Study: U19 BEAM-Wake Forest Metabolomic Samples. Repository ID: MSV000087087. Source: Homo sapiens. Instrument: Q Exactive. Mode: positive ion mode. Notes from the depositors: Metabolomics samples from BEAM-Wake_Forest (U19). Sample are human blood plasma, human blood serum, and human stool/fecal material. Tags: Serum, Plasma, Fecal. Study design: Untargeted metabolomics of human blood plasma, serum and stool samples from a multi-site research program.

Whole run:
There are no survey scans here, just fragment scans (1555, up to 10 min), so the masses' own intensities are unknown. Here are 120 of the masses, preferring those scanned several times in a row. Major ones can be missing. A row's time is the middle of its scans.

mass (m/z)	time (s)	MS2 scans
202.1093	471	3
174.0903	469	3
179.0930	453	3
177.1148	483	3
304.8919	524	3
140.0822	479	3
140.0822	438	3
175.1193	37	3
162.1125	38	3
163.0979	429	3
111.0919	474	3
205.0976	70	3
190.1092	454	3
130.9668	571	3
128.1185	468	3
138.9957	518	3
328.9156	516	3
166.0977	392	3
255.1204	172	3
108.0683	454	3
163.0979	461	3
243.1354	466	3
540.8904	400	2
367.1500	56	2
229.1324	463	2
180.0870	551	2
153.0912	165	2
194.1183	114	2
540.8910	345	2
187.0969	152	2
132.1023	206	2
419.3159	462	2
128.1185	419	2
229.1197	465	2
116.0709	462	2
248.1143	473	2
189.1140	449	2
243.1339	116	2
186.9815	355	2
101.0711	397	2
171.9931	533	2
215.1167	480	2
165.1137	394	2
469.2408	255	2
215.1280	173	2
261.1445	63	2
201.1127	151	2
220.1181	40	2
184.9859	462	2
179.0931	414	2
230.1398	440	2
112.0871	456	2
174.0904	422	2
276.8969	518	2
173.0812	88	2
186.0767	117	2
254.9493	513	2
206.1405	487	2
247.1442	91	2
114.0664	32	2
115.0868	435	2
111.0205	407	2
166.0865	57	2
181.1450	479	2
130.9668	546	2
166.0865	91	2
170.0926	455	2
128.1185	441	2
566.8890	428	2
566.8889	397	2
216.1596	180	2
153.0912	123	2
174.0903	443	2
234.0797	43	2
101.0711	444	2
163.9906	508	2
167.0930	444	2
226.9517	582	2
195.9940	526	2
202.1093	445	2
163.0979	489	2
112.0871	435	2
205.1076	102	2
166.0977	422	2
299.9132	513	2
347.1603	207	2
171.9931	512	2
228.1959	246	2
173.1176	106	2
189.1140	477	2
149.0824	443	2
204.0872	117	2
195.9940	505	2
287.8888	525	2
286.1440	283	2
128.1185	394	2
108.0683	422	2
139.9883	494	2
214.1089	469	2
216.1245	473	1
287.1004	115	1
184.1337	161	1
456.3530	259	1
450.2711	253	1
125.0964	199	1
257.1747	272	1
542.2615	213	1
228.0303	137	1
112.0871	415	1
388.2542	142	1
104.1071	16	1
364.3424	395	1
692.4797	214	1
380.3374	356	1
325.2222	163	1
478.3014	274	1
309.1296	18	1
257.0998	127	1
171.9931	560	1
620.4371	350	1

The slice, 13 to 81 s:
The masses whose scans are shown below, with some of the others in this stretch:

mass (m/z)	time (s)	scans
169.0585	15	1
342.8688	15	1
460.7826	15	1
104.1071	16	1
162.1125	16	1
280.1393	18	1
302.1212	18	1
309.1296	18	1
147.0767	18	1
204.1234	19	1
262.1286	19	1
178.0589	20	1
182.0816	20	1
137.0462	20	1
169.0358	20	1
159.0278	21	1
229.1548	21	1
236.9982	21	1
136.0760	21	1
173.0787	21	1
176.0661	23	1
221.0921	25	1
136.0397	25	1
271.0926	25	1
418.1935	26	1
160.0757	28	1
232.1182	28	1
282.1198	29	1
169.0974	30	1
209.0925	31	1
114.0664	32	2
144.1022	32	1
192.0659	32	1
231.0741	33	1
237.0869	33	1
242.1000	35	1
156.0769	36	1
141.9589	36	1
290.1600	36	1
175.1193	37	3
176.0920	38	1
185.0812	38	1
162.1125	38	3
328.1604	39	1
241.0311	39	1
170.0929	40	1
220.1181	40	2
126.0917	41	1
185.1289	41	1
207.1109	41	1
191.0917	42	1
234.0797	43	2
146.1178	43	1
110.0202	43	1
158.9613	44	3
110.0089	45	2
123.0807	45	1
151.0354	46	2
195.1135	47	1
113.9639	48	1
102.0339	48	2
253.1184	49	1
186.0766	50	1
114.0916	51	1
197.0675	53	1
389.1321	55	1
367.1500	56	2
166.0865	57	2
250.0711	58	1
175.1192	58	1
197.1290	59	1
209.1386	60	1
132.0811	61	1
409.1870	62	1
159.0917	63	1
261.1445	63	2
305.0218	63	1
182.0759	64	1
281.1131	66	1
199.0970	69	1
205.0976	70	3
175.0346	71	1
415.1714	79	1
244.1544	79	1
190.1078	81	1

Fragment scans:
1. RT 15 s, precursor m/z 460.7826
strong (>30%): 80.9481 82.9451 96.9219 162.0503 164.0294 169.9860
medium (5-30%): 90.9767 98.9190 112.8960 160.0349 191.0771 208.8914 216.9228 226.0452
Reads as inorganic or metal-containing ion. Confidence 0.80.

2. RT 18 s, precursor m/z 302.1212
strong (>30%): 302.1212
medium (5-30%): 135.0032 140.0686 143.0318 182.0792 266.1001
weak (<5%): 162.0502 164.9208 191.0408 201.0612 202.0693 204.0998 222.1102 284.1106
Likely CC(C)C(NC(C=O)C(O)C(O)C(O)CO)C(=O)O or a close isomer (C11H21NO7, [M+Na]+). Confidence 0.81.
Annotated peaks:
  140.0686 C5H11NNaO2+
  143.0318 C4H8NaO4+
  182.0792 C7H13NNaO3+
  202.0693 C6H13NNaO5+
  222.1102 C10H17NNaO3+ (CH4O4 lost)
  284.1106 C11H19NNaO6+ (H2O lost)
  302.1212 C11H21NNaO7+ precursor
Possible structures for C11H21NO7 [M+Na]+ (probability):
  CC(C)C(NC(C=O)C(O)C(O)C(O)CO)C(=O)O 38%
  CC(C)C(NC1OC(CO)C(O)C(O)C1O)C(=O)O 3%
  not listed 59%

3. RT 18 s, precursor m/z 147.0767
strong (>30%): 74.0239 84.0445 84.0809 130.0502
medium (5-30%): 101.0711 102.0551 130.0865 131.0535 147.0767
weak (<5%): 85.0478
[M+H]+ of C5H10N2O3, probably Glutamine, NC(=O)CCC(N)C(=O)O. Confidence 0.89. Class: Carboxylic acids and derivatives.
Annotated peaks:
  74.0239 C2H4NO2+ (C3H7NO lost)
  84.0445 C4H6NO+ (CH5NO2 lost)
  101.0711 C4H9N2O+ (CH2O2 lost)
  102.0551 C4H8NO2+ (CH3NO lost)
  130.0502 C5H8NO3+ (NH3 lost)
  147.0767 C5H11N2O3+ precursor
Possible structures for C5H10N2O3 [M+H]+ (probability):
  Glutamine, NC(=O)CCC(N)C(=O)O 89%
  not listed 11%

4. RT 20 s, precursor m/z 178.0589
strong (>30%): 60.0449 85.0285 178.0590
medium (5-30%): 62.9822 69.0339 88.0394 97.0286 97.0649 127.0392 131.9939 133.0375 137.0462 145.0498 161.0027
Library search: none. No confident formula. Mass differences fit CH3NO to 133.0375. Fragments with one fitting formula: 137.0462 C5H5N4O+, 127.0392 C6H7O3+, 97.0286 C5H5O2+, 88.0394 C3H6NO2+, 85.0285 C4H5O2+, 69.0339 C4H5O+, 60.0449 C2H6NO+.

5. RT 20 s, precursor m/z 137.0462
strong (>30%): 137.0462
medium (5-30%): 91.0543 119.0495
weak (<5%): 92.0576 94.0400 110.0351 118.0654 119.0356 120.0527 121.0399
The ion is C5H5N4O+.

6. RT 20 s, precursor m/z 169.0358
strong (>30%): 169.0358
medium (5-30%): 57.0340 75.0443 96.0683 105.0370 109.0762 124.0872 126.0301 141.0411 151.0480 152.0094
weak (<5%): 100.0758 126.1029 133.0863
[M+H]+ of C5H4N4O3; best candidate, uncertain: Uric acid, O=c1[nH]c(=O)c2[nH]c(O)nc2[nH]1.

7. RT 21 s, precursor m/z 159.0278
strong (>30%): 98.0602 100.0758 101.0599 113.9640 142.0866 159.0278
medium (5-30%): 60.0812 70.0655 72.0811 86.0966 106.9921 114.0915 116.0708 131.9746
Ion formula probably C5H4N4NaO+. This ion alone may not settle the call. Some main peaks are unassigned, so the spectrum may be mixed.

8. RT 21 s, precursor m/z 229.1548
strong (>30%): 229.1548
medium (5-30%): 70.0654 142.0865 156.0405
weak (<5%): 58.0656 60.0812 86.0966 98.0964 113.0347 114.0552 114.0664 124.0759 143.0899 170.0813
[M]+ of C11H21N2O3; best candidate, uncertain: Tmap, CC(C(=O)N1CCCC1C(=O)[O-])[N+](C)(C)C. Confidence 0.68. Class: Carboxylic acids and derivatives.
Annotated peaks:
  58.0656 C3H8N+
  60.0812 C3H10N+
  70.0654 C4H8N+
  86.0966 C5H12N+
  98.0964 C6H12N+
  113.0347 C4H5N2O2+
  114.0552 C5H8NO2+
  124.0759 C7H10NO+
  142.0865 C7H12NO2+ (C4H9NO lost)
  170.0813 C8H12NO3+ (C3H9N lost)
  229.1548 C11H21N2O3+ precursor
Possible structures for C11H20N2O3 [M]+ (probability):
  Tmap, CC(C(=O)N1CCCC1C(=O)[O-])[N+](C)(C)C 68%
  not listed 32%

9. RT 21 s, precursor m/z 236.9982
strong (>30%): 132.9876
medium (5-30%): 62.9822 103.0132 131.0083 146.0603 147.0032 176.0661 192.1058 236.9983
Reads as inorganic or metal-containing ion. This scan alone may not settle the call. Confidence 0.78.

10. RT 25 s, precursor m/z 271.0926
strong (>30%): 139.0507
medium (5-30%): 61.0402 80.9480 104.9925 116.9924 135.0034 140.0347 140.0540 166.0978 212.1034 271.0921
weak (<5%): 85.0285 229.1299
Likely formula C11H14N2O6 ([M+H]+, ion C11H15N2O6+). Confidence 0.88.
Annotated peaks:
  85.0285 C4H5O2+
  116.9924 C2HN2O4+
  135.0034 C2H3N2O5+
  139.0507 C6H7N2O2+
  140.0347 C6H6NO3+
  271.0921 C11H15N2O6+ precursor
Possible structures for C11H14N2O6 [M+H]+ (probability):
  1 Beta-ribofuranosylpyridin-4-one 3-carboxamide, NC(=O)c1cn(C2OC(CO)C(O)C2O)ccc1=O 9%
  NC(=O)c1cccn(C2OC(CO)C(O)C2O)c1=O 7%
  not listed 84%

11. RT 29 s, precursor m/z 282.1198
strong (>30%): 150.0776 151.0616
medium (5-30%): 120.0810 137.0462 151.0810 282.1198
Ion formula probably C11H16N5O4+. Confidence 0.83.
Annotated peaks:
  120.0810 C8H10N+
  137.0462 C5H5N4O+
  150.0776 C6H8N5+
  151.0616 C6H7N4O+
  282.1198 C11H16N5O4+ precursor

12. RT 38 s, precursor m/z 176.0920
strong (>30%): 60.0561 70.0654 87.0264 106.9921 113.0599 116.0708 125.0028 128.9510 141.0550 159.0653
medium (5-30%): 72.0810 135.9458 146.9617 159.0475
The ion is C7H14NO4+.

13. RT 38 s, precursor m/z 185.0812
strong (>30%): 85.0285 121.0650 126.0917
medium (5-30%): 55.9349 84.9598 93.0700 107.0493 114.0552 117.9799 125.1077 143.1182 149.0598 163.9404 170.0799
The ion is C9H13O4+. This scan alone may not settle the call. Some main peaks are unassigned, so the spectrum may be mixed.

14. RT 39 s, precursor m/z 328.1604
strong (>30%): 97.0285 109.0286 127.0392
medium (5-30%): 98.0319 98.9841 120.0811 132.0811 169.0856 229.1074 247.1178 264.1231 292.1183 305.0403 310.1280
Ion formula probably C12H26NO9+. Confidence 0.55.
Annotated peaks:
  97.0285 C5H5O2+
  109.0286 C6H5O2+
  127.0392 C6H7O3+
  169.0856 C9H13O3+
  229.1074 C11H17O5+
  247.1178 C11H19O6+
Possible structures for C12H22O9 [M+NH4]+ (probability):
  COC1OC(CO)C(O)C1OC1OC(C)C(O)C(O)C1O 7%
  COC1OC(COC2OC(C)C(O)C(O)C2O)C(O)C1O 5%
  OCC1CCC(O)C(OC2C(CO)OC(O)C(O)C2O)O1 4%
  not listed 84%

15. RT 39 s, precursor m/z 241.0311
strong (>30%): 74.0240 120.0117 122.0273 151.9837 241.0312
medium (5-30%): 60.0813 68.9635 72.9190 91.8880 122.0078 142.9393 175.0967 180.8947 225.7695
[M+H]+ of C6H12N2O4S2, probably Cystine, NC(CSSCC(N)C(=O)O)C(=O)O. Confidence 0.88. Class: Carboxylic acids and derivatives.
Annotated peaks:
  60.0813 C3H10N+
  74.0240 C2H4NO2+
  120.0117 C3H6NO2S+
  122.0273 C3H8NO2S+
  151.9837 C3H6NO2S2+ (C3H7NO2 lost)
  241.0312 C6H13N2O4S2+ precursor
Possible structures for C6H12N2O4S2 [M+H]+ (probability):
  Cystine, NC(CSSCC(N)C(=O)O)C(=O)O 88%
  not listed 12%

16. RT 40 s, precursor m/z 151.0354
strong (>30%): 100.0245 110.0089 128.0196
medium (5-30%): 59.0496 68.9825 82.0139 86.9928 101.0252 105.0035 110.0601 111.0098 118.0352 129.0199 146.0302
Likely magnesium adduct ion: MgC5H7N2O2+. Confidence 0.79.

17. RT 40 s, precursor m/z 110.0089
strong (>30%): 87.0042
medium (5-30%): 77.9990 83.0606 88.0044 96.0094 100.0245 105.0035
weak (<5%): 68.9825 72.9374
Likely magnesium adduct ion: MgC3H4NO2+. Confidence 0.94.

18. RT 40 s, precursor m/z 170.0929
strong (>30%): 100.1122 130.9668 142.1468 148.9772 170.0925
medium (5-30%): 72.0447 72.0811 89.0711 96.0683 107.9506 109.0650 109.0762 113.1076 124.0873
Likely formula C7H11N3O2 ([M+H]+, ion C7H12N3O2+). Some main peaks are unassigned, so the spectrum may be mixed.

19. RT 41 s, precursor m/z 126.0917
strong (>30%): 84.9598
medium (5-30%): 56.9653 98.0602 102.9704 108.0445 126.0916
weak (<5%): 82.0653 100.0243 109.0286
The ion is C7H12NO+. Possibly formed in the source. Some main peaks are unassigned, so the spectrum may be mixed.

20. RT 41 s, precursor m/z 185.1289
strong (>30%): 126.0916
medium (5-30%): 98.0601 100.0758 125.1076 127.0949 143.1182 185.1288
Likely formula C9H16N2O2 ([M+H]+, ion C9H17N2O2+). Confidence 0.87.
Annotated peaks:
  98.0601 C5H8NO+ (C4H9NO lost)
  100.0758 C5H10NO+ (C4H7NO lost)
  125.1076 C7H13N2+ (C2H4O2 lost)
  126.0916 C7H12NO+ (C2H5NO lost)
  143.1182 C7H15N2O+ (C2H2O lost)
  185.1288 C9H17N2O2+ precursor
Possible structures for C9H16N2O2 [M+H]+ (probability):
  N-[3-(2-oxopyrrolidin-1-yl)propyl]acetamide, CC(=O)NCCCN1CCCC1=O 44%
  not listed 56%

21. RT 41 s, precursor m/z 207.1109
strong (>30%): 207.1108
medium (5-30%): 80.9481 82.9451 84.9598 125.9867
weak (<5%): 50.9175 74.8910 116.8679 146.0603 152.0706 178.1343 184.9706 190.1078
Elutes with scan 20, and together they fit one molecule, C9H16N2O2, as [M+H]+ there and [M+Na]+ here. That would make the ion C9H16N2NaO2+.

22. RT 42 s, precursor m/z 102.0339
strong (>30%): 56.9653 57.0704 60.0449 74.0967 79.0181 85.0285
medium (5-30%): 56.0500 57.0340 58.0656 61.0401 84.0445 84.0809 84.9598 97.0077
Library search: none. No confident formula.

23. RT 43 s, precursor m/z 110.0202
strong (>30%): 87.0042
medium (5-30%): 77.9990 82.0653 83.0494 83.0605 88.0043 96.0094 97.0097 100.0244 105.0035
Reads as inorganic or metal-containing ion. Confidence 0.91.

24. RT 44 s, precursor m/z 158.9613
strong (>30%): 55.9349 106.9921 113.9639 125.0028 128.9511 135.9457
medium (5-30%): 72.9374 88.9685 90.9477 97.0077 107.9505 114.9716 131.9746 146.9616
Reads as salt cluster ion. Confidence 0.80.

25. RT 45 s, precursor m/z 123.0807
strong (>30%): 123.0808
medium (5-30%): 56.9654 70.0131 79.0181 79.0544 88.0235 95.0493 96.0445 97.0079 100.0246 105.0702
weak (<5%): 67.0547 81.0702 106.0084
Likely formula C8H10O ([M+H]+, ion C8H11O+).

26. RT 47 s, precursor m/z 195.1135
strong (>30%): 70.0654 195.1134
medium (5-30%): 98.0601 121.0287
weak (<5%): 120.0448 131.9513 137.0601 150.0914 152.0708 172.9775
Tentatively O=C1C2CCCN2C(=O)C2CCCN12 or a related isomer (C10H14N2O2, [M+H]+). Confidence 0.54.
Annotated peaks:
  70.0654 C4H8N+
  98.0601 C5H8NO+ (C5H7NO lost)
  120.0448 C7H6NO+ (C3H9NO lost)
  121.0287 C7H5O2+ (C3H10N2 lost)
  137.0601 C8H9O2+ (C2H6N2 lost)
  150.0914 C9H12NO+ (CH3NO lost)
  152.0708 C8H10NO2+ (C2H5N lost)
  195.1134 C10H15N2O2+ precursor

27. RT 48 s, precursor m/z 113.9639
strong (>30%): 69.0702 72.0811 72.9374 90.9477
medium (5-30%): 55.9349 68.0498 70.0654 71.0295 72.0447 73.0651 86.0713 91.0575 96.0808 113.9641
Likely iron adduct ion: FeC2H4NO+. Confidence 0.97.

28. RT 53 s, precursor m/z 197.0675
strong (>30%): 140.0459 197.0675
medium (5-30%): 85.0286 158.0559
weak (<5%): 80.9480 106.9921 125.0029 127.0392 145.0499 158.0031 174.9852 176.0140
Likely formula C7H8N4O3 ([M+H]+, ion C7H9N4O3+). Confidence 0.94.
Annotated peaks:
  85.0286 C4H5O2+
  140.0459 C5H6N3O2+ (C2H3NO lost)
  158.0559 C5H8N3O3+ (C2HN lost)
  197.0675 C7H9N4O3+ precursor
Possible structures for C7H8N4O3 [M+H]+ (probability):
  1,7-dimethyluric acid, Cn1c(=O)[nH]c2[nH]c(=O)n(C)c2c1=O 39%
  1,3-dimethyluric acid, Cn1c(=O)c2[nH]c(=O)[nH]c2n(C)c1=O 5%
  1,9-dimethyluric acid, Cn1c(=O)[nH]c2c([nH]c(=O)n2C)c1=O 4%
  not listed 52%

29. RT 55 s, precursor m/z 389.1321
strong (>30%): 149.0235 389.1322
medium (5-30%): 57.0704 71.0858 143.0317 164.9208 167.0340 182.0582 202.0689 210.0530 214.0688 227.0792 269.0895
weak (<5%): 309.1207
Likely formula C17H22N2O7 ([M+Na]+, ion C17H22N2NaO7+). Confidence 0.78.
Annotated peaks:
  57.0704 C4H9+
  71.0858 C5H11+
  143.0317 C4H8NaO4+
  149.0235 C8H5O3+
  167.0340 C8H7O4+
  182.0582 C10H9NNaO+
  202.0689 C6H13NNaO5+
  210.0530 C11H9NNaO2+
  214.0688 C7H13NNaO5+
  227.0792 C11H12N2NaO2+
  269.0895 C13H14N2NaO3+
  309.1207 C16H18N2NaO3+ (CH4O4 lost)
  389.1322 C17H22N2NaO7+ precursor
Possible structures for C17H22N2O7 [M+Na]+ (probability):
  O=C(O)C(Cc1c[nH]c2ccccc12)NC1OC(CO)C(O)C(O)C1O 15%
  O=CC(NC(Cc1c[nH]c2ccccc12)C(=O)O)C(O)C(O)C(O)CO (in silico) 9%
  O=C(O)C1Cc2c([nH]c3ccccc23)C(C(O)C(O)C(O)C(O)CO)N1 3%
  not listed 73%

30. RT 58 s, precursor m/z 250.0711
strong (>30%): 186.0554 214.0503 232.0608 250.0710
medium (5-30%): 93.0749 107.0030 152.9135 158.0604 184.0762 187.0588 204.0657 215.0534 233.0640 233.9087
Likely formula C12H11NO5 ([M+H]+, ion C12H12NO5+). Confidence 0.96.
Annotated peaks:
  158.0604 C10H8NO+ (C2H4O4 lost)
  186.0554 C11H8NO2+ (CH2O2 + H2O lost)
  204.0657 C11H10NO3+ (CH2O2 lost)
  214.0503 C12H8NO3+ (2 H2O lost)
  232.0608 C12H10NO4+ (H2O lost)
  250.0710 C12H12NO5+ precursor
Possible structures for C12H11NO5 [M+H]+ (probability):
  2,3-dihydroxy-3-(4-oxo-1H-quinolin-8-yl)propanoic acid, O=C(O)C(O)C(O)c1cccc2c(=O)cc[nH]c12 28%
  not listed 72%

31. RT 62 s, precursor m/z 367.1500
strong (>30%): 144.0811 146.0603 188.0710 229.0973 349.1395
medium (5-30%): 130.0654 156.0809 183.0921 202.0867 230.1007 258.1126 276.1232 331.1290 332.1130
Elutes with scan 29, and together they fit one molecule, C17H22N2O7, as [M+Na]+ there and [M+H]+ here. Formula C17H22N2O7, ion [M+H]+. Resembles 1-beta-D-Glucopyranosyl-L-tryptophan (NC(Cc1cn(C2OC(CO)C(O)C(O)C2O)c2ccccc12)C(=O)O) but not peak for peak; possibly an isomer.
Annotated peaks:
  130.0654 C9H8N+
  144.0811 C10H10N+
  146.0603 C9H8NO+
  156.0809 C11H10N+
  183.0921 C12H11N2+
  188.0710 C11H10NO2+
  202.0867 C12H12NO2+
  229.0973 C13H13N2O2+
  258.1126 C15H16NO3+
  276.1232 C15H18NO4+ (C2H5NO3 lost)
  332.1130 C17H18NO6+ (H2O + NH3 lost)

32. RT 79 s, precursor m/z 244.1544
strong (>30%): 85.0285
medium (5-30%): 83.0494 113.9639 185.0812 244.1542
Lipid: CAR 5:1 (C12H21NO4, [M+H]+).
Annotated peaks:
  83.0494 C5H7O+
  85.0285 C4H5O2+
  185.0812 C9H13O4+ (C3H9N lost)
  244.1542 C12H22NO4+ precursor

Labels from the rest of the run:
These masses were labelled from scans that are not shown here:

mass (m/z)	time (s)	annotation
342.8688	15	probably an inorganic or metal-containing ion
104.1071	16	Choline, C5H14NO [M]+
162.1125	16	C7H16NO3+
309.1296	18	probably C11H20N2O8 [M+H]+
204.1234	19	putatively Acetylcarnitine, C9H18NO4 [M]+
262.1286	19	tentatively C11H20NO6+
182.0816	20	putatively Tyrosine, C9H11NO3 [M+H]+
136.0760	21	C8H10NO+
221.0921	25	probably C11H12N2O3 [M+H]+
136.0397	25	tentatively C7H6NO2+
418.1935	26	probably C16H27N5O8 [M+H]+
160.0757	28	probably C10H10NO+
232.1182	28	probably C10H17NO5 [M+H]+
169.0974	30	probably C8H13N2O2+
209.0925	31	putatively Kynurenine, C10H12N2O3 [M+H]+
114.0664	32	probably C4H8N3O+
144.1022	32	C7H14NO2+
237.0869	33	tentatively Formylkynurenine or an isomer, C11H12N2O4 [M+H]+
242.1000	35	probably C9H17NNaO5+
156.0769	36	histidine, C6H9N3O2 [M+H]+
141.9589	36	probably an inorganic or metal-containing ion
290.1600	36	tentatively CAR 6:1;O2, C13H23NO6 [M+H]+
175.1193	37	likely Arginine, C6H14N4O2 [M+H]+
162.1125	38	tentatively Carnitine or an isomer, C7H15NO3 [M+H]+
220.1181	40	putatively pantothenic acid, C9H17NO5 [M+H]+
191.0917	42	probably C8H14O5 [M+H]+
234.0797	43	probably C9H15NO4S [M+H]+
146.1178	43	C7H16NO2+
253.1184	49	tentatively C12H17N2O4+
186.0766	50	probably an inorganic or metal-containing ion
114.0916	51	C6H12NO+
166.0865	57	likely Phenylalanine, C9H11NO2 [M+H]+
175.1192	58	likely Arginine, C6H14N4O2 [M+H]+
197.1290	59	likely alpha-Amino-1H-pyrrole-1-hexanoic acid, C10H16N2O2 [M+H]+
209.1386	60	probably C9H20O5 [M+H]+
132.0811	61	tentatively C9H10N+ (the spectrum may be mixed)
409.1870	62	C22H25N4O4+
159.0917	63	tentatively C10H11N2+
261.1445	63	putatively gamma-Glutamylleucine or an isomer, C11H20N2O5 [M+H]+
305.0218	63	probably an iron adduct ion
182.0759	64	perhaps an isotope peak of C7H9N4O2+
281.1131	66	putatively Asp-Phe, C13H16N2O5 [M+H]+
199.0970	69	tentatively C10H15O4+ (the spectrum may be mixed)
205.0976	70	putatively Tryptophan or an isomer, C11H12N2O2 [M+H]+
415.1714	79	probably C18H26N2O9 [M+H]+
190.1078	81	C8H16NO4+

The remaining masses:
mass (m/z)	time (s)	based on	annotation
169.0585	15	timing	probably [M+Na]+ of the molecule that gives 147.0767 (likely Glutamine)
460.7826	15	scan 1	probably an inorganic or metal-containing ion
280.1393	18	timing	probably [M+H]+ of the molecule that gives 302.1212 (likely CC(C)C(NC(C=O)C(O)C(O)C(O)CO)C(=O)O or an isomer)
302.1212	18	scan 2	likely CC(C)C(NC(C=O)C(O)C(O)C(O)CO)C(=O)O or an isomer, C11H21NO7 [M+Na]+
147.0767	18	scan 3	likely Glutamine, C5H10N2O3 [M+H]+
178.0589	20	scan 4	no label
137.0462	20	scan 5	probably C5H5N4O+
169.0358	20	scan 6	tentatively Uric acid, C5H4N4O3 [M+H]+
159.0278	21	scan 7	tentatively C5H4N4NaO+ (the spectrum may be mixed)
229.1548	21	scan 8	tentatively Tmap, C11H21N2O3 [M]+
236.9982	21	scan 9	probably an inorganic or metal-containing ion
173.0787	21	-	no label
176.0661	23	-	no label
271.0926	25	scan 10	probably C11H14N2O6 [M+H]+
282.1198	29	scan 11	tentatively C11H16N5O4+
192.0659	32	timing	probably [M+H-NH3]+ of the molecule that gives 209.0925 (putatively Kynurenine)
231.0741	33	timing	probably [M+Na]+ of the molecule that gives 209.0925 (putatively Kynurenine)
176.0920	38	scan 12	probably C7H14NO4+
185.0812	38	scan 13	probably C9H13O4+ (the spectrum may be mixed)
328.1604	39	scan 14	tentatively C12H26NO9+
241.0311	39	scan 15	likely Cystine, C6H12N2O4S2 [M+H]+
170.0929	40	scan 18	probably C7H11N3O2 [M+H]+ (the spectrum may be mixed)
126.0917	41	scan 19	probably C7H12NO+ (the spectrum may be mixed)
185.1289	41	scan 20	probably C9H16N2O2 [M+H]+
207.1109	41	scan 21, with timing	probably [M+Na]+ of the molecule that gives 185.1289 (C9H16N2O2)
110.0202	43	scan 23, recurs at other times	probably an inorganic or metal-containing ion (perhaps background, or a peak's tail)
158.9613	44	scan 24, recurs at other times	probably a salt cluster ion (perhaps background, or a peak's tail)
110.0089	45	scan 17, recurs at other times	probably a magnesium adduct ion (perhaps background, or a peak's tail)
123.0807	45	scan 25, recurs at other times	probably C8H10O [M+H]+ (perhaps background, or a peak's tail)
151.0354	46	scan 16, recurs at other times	probably a magnesium adduct ion (perhaps background, or a peak's tail)
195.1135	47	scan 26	tentatively O=C1C2CCCN2C(=O)C2CCCN12 or an isomer, C10H14N2O2 [M+H]+
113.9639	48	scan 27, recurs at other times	probably an iron adduct ion (perhaps background, or a peak's tail)
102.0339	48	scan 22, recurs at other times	no label (perhaps background, or a peak's tail)
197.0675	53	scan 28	probably C7H8N4O3 [M+H]+
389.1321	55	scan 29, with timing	probably [M+Na]+ of the molecule that gives 367.1500 (tentatively 1-beta-D-Glucopyranosyl-L-tryptophan or an isomer)
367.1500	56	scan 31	tentatively 1-beta-D-Glucopyranosyl-L-tryptophan or an isomer, C17H22N2O7 [M+H]+
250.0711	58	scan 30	probably C12H11NO5 [M+H]+
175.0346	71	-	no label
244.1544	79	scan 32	CAR 5:1, C12H21NO4 [M+H]+

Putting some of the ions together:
- At 18 s, 2 masses probably come from one molecule, likely CC(C)C(NC(C=O)C(O)C(O)C(O)CO)C(=O)O or an isomer (C11H21NO7): 302.1212 [M+Na]+ and 280.1393 [M+H]+.
- At 18 s, 2 masses probably come from one molecule, likely Glutamine (C5H10N2O3): 147.0767 [M+H]+ and 169.0585 [M+Na]+.
- At 31 s, 3 masses probably come from one molecule, putatively Kynurenine (C10H12N2O3): 209.0925 [M+H]+, 231.0741 [M+Na]+ and 192.0659 [M+H-NH3]+.
- At 41 s, 2 masses probably come from one molecule, C9H16N2O2: 185.1289 [M+H]+ and 207.1109 [M+Na]+.
- At 56 s, 2 masses probably come from one molecule, tentatively 1-beta-D-Glucopyranosyl-L-tryptophan or an isomer (C17H22N2O7): 367.1500 [M+H]+ and 389.1321 [M+Na]+.